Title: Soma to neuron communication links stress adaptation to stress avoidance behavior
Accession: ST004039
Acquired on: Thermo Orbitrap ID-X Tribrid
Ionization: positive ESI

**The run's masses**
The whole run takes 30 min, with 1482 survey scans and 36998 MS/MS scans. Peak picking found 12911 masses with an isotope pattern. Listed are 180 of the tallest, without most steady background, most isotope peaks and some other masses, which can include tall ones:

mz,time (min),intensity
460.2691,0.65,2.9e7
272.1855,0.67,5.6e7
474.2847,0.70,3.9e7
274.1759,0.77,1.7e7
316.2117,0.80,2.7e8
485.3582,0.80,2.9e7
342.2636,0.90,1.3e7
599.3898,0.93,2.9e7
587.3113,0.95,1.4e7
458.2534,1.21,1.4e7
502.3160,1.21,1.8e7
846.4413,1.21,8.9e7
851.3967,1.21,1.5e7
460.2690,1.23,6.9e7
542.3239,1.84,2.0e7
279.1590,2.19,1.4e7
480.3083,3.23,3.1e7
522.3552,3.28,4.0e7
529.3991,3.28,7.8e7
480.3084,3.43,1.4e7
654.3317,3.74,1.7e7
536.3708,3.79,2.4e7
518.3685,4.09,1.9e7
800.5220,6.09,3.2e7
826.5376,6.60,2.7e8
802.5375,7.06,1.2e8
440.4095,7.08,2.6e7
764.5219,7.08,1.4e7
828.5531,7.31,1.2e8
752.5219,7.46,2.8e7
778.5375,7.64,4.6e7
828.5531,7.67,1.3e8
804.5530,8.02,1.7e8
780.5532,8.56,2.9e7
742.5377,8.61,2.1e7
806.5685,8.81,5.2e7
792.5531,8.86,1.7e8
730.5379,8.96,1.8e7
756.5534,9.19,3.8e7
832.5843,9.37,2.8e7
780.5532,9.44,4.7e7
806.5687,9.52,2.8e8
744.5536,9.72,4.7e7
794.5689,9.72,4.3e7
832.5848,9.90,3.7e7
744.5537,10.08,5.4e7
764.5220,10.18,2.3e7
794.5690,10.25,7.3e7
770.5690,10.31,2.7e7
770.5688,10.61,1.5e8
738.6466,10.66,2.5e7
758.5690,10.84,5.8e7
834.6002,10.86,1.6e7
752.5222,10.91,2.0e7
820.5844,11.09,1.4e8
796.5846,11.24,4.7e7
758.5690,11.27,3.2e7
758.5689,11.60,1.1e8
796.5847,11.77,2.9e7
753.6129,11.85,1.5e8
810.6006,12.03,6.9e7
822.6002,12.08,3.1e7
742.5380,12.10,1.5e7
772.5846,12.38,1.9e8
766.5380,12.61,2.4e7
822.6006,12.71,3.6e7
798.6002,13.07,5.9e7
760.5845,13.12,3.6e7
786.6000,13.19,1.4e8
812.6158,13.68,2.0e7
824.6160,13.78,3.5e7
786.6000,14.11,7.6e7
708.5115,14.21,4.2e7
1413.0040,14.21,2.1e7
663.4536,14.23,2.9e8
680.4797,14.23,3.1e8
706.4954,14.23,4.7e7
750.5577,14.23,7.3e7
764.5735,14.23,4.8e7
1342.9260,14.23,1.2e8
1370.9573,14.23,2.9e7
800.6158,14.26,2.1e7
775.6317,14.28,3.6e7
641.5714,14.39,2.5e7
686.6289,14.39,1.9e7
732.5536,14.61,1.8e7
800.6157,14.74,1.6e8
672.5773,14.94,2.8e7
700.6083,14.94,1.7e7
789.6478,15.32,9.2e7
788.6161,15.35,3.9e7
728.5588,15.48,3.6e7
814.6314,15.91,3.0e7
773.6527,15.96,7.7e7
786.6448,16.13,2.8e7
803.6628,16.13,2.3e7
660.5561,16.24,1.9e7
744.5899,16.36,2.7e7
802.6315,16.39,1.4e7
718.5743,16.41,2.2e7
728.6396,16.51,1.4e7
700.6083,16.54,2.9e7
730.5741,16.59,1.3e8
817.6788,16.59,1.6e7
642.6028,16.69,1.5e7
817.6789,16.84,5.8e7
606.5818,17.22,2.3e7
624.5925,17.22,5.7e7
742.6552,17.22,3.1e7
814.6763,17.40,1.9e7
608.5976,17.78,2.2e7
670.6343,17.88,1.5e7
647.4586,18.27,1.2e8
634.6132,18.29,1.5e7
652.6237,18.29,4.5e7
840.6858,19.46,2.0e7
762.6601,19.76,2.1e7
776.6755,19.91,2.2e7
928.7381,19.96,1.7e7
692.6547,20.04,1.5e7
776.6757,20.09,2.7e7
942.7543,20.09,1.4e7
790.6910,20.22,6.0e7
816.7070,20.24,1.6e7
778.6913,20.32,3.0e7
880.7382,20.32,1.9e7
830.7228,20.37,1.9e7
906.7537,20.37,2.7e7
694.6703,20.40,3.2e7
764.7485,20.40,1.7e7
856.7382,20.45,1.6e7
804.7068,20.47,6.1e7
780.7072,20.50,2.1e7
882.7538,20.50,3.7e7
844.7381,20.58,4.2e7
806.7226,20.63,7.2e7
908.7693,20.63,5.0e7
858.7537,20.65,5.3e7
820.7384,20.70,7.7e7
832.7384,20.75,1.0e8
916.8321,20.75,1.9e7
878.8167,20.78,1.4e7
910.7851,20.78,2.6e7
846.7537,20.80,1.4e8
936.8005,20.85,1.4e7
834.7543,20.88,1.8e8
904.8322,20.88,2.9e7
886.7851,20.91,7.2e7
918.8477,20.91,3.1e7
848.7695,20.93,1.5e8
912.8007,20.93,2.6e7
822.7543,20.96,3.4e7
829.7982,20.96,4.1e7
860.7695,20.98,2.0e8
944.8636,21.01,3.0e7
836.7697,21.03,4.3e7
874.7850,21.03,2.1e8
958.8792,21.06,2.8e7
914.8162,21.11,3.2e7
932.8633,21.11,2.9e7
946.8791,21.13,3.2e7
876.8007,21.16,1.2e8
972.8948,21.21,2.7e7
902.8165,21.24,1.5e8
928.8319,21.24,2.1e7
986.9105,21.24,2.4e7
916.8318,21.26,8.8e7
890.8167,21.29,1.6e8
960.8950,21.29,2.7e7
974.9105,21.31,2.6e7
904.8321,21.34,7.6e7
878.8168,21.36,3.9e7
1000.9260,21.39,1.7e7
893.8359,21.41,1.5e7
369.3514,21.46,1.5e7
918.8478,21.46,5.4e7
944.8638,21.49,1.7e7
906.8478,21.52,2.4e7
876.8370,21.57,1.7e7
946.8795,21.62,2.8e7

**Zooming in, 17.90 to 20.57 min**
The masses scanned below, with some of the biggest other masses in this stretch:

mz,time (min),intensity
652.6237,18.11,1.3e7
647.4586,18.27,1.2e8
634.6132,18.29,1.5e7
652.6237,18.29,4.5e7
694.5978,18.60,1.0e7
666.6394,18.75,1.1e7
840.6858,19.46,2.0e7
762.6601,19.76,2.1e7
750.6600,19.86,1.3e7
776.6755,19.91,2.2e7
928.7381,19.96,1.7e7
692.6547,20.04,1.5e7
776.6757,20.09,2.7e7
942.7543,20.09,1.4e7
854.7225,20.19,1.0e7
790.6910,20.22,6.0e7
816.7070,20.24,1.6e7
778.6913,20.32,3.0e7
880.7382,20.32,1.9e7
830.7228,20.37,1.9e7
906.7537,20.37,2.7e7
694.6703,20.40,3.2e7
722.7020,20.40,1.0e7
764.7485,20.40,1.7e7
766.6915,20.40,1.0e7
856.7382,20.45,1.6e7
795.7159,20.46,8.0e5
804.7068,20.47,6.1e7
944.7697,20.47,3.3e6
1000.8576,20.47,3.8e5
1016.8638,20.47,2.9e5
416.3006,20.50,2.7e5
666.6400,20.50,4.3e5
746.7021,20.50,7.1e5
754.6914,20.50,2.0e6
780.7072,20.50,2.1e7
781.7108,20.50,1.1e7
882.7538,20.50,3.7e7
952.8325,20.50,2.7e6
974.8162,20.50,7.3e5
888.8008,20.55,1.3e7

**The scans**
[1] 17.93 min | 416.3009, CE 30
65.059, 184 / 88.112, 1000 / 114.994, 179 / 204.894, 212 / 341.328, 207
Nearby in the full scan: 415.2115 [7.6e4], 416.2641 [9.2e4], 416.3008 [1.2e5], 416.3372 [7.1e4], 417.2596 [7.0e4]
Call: Tentative composition C22H42NO6+. This scan alone may not settle the call. Confidence 0.77. The spectrum may be mixed.
Peaks:
88.112 C5H14N+

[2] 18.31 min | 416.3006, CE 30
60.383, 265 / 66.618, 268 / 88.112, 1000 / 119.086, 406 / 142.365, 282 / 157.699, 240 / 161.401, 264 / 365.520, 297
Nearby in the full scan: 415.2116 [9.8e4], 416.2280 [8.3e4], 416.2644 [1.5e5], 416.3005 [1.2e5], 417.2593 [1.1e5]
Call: Tentative composition C22H42NO6+. This scan alone may not settle the call. Some main peaks are unassigned, so the spectrum may be mixed. The spectrum may be mixed.

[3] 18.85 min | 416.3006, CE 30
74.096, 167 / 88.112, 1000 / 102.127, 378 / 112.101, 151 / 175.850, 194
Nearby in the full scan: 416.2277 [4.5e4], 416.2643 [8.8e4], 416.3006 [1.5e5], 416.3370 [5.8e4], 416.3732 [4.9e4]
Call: Candidate ion formulas, none certain: C22H42NO6+ 0.82. The first would be C22H41NO6 as [M+H]+. If C22H42NO6+: assigned product ions: 102.127 C6H16N+, 88.112 C5H14N+, 74.096 C4H12N+. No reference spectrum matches. The spectrum may be mixed.

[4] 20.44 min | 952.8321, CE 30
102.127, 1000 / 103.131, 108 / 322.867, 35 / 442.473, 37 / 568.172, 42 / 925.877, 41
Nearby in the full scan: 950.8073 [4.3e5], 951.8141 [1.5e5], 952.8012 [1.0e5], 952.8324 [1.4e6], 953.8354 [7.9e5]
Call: Tentative composition C61H110NO6+. Confidence 0.74.

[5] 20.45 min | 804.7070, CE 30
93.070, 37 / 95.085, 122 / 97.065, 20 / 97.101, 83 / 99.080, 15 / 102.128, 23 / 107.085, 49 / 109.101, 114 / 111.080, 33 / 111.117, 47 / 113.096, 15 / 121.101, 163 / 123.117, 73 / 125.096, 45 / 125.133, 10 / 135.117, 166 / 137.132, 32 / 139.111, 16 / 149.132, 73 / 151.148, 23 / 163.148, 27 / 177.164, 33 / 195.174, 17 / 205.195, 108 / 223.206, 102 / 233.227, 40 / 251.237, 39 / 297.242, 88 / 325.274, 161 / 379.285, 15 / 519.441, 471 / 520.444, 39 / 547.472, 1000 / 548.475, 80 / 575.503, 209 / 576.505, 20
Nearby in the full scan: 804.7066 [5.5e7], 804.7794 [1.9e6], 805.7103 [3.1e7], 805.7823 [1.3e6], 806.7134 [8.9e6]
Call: [M+NH4]+ of TG 47:3, C50H90O6 (rule-based lipid annotation).
Peaks:
95.085 C7H11+
97.101 C7H13+
107.085 C8H11+
109.101 C8H13+
111.117 C8H15+
121.101 C9H13+
123.117 C9H15+
125.096 C8H13O+
135.117 C10H15+
149.132 C11H17+
205.195 C15H25+
223.206 C15H27O+
233.227 C17H29+
297.242 C18H33O3+
325.274 C20H37O3+
519.441 C33H59O4+
547.472 C35H63O4+
575.503 C37H67O4+

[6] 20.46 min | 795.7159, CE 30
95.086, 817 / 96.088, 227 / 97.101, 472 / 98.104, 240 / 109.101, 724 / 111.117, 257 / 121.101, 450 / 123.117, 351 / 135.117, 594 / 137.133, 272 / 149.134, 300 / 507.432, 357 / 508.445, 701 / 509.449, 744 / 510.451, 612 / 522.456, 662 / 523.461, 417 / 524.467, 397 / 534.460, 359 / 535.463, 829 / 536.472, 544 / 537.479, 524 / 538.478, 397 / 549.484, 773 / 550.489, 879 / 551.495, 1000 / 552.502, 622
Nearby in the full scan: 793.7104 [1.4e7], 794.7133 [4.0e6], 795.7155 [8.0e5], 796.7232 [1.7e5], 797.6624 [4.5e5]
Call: Composition C48H95N2O6+; not identified further. Another ion of the same compound would help confirm this.

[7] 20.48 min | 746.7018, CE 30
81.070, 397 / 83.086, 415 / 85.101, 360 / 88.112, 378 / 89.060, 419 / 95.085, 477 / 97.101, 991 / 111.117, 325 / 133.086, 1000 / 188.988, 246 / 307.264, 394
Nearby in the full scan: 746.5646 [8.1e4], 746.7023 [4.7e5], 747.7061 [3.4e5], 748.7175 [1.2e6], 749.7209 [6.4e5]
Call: By mass alone: 133.086 C6H13O3+, 111.117 C8H15+, 97.101 C7H13+, 95.085 C7H11+, 89.060 C4H9O2+, 88.112 C5H14N+, 85.101 C6H13+, 83.086 C6H11+, 81.070 C6H9+. Often a marker: 133.086 (polyethylene glycol unit), 89.060 (polyethylene glycol unit); isomers are possible. No formula scored well. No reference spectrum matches.

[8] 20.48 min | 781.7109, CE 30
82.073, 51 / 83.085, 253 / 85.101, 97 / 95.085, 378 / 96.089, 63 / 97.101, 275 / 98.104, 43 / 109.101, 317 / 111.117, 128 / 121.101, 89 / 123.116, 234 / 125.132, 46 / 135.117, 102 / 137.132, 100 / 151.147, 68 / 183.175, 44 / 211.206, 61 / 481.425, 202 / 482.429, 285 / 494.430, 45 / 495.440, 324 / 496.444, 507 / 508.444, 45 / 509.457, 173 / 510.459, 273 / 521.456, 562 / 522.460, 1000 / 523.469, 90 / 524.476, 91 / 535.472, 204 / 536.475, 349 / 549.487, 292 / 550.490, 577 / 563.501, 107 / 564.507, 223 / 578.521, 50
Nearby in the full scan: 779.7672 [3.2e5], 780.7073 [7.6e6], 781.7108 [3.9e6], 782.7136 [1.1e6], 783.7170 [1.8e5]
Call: Composition C48H94NO6+; not identified further. The selected precursor is its M+1 isotope peak.

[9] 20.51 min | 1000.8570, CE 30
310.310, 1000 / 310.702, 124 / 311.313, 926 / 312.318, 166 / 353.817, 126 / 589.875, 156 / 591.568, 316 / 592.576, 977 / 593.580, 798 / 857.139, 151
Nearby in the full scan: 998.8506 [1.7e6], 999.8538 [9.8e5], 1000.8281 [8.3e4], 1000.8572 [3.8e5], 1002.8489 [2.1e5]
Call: Tentative composition C59H117NO8P+. The selected precursor is its M+2 isotope peak.

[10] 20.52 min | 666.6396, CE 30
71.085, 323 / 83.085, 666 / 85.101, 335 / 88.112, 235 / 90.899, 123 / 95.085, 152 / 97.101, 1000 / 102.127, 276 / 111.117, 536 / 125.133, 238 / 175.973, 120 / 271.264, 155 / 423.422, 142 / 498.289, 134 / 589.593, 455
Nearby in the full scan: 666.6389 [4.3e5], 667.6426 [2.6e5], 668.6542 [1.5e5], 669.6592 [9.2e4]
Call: Composition C42H84NO4+; not identified further. Confidence 0.99.
Peaks:
71.085 C5H11+
83.085 C6H11+
85.101 C6H13+
95.085 C7H11+
97.101 C7H13+
111.117 C8H15+
125.133 C9H17+

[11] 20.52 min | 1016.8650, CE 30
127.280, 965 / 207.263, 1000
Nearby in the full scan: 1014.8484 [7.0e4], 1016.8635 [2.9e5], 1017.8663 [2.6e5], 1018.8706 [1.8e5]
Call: Tentative composition C66H114NO6+. This scan alone may not settle the call. Some main peaks are unassigned, so the spectrum may be mixed.

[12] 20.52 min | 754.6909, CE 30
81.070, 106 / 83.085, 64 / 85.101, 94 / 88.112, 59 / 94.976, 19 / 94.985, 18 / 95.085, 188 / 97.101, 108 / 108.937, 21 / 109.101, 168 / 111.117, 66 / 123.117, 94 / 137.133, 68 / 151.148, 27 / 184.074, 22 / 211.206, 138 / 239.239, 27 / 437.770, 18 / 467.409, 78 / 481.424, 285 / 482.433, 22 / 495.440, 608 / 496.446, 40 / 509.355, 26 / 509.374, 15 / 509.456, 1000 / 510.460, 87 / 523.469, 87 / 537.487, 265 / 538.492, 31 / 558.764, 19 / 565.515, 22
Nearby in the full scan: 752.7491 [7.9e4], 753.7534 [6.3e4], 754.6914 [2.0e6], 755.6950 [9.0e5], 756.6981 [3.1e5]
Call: Level 3: TG 43:0 | C46H88O6 | [M+NH4]+.
Peaks:
81.070 C6H9+
83.085 C6H11+
85.101 C6H13+
88.112 C5H14N+
95.085 C7H11+
97.101 C7H13+
109.101 C8H13+
111.117 C8H15+
123.117 C9H15+
137.133 C10H17+
211.206 C14H27O+
467.409 C29H55O4+
481.424 C30H57O4+
495.440 C31H59O4+
509.456 C32H61O4+
537.487 C34H65O4+

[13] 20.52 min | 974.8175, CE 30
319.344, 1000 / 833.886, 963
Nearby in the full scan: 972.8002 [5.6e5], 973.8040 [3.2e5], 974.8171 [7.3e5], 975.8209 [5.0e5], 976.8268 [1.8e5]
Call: Tentative composition C63H108NO6+. This scan alone may not settle the call. Some main peaks are unassigned, so the spectrum may be mixed.

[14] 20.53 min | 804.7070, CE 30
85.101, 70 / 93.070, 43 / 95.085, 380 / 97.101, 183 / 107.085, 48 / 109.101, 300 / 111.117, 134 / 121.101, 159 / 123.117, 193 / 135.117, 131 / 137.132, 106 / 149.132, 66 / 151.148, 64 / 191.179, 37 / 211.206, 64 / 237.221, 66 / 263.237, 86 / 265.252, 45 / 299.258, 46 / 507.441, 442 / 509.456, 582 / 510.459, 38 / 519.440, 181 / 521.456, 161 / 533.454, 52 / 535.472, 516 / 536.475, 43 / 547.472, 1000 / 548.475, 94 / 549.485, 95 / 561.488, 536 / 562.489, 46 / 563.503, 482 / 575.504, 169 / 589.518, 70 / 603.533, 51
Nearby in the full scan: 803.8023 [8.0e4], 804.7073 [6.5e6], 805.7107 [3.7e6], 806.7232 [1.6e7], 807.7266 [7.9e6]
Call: Level 3: TG 47:3 | C50H90O6 | [M+NH4]+. Sum composition; the individual chains are not resolved.
Peaks:
85.101 C6H13+
93.070 C7H9+
95.085 C7H11+
97.101 C7H13+
107.085 C8H11+
109.101 C8H13+
111.117 C8H15+
121.101 C9H13+
123.117 C9H15+
135.117 C10H15+
137.132 C10H17+
149.132 C11H17+
151.148 C11H19+
211.206 C14H27O+
237.221 C16H29O+
263.237 C18H31O+
265.252 C18H33O+
299.258 C18H35O3+
507.441 C32H59O4+
509.456 C32H61O4+
519.440 C33H59O4+
521.456 C33H61O4+
533.454 C34H61O4+
535.472 C34H63O4+
547.472 C35H63O4+
549.485 C35H65O4+
561.488 C36H65O4+
563.503 C36H67O4+
575.504 C37H67O4+
589.518 C38H69O4+
603.533 C39H71O4+

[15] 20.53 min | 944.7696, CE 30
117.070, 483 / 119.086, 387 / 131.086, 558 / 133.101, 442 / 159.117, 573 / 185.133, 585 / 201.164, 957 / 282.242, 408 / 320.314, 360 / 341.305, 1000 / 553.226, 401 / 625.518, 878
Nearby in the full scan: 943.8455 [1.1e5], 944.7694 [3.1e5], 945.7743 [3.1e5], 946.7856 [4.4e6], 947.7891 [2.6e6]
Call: Composition C61H102NO6+; not identified further. Confidence 1.00. Class: Glycerolipids.
Peaks:
117.070 C9H9+
119.086 C9H11+
131.086 C10H11+
133.101 C10H13+
159.117 C12H15+
185.133 C14H17+
201.164 C15H21+
282.242 C17H32NO2+
625.518 C41H69O4+

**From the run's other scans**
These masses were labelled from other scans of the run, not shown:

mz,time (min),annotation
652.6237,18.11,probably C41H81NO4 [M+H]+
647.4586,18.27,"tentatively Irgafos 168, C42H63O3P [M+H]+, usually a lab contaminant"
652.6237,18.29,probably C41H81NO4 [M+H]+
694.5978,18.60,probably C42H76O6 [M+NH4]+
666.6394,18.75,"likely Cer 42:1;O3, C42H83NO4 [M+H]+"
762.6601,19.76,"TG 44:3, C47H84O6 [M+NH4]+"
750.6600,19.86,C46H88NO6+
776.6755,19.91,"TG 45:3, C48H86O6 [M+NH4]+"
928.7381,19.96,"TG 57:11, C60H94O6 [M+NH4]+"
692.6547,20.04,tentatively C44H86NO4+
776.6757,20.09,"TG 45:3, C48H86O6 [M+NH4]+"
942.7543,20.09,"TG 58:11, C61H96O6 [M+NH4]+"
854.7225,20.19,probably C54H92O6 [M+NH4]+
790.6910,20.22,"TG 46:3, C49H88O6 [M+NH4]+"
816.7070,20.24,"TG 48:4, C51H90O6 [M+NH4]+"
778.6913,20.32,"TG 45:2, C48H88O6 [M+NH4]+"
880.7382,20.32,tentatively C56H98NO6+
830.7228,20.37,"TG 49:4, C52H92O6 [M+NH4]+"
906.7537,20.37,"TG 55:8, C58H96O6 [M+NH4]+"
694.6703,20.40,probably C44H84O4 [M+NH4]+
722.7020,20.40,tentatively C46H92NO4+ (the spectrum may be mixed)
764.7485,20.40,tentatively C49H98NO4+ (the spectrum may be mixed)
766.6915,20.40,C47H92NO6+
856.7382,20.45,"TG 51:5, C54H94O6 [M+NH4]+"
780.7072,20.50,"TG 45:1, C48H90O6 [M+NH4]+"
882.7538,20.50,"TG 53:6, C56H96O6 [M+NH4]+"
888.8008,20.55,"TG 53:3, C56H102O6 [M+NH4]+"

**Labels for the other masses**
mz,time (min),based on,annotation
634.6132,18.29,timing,probably [M+H-H2O]+ of the molecule that gives 652.6237 (C41H81NO4)
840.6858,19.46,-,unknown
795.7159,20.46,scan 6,probably C48H95N2O6+
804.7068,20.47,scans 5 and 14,"TG 47:3, C50H90O6 [M+NH4]+"
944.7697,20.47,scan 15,C61H102NO6+
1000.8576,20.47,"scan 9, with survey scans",probably an isotope peak of 998.8497
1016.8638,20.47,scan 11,tentatively C66H114NO6+ (the spectrum may be mixed)
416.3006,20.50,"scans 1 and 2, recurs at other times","tentatively C22H42NO6+ (the spectrum may be mixed) (perhaps background, or a peak's tail)"
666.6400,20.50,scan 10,C42H84NO4+
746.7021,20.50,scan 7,unknown
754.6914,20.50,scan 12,"TG 43:0, C46H88O6 [M+NH4]+"
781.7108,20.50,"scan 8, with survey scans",probably an isotope peak of 780.7072
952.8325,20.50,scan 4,tentatively C61H110NO6+
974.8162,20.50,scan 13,tentatively C63H108NO6+ (the spectrum may be mixed)

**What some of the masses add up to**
- At 18.29 min, 2 masses probably come from one molecule, C41H81NO4: 652.6237 [M+H]+ and 634.6132 [M+H-H2O]+.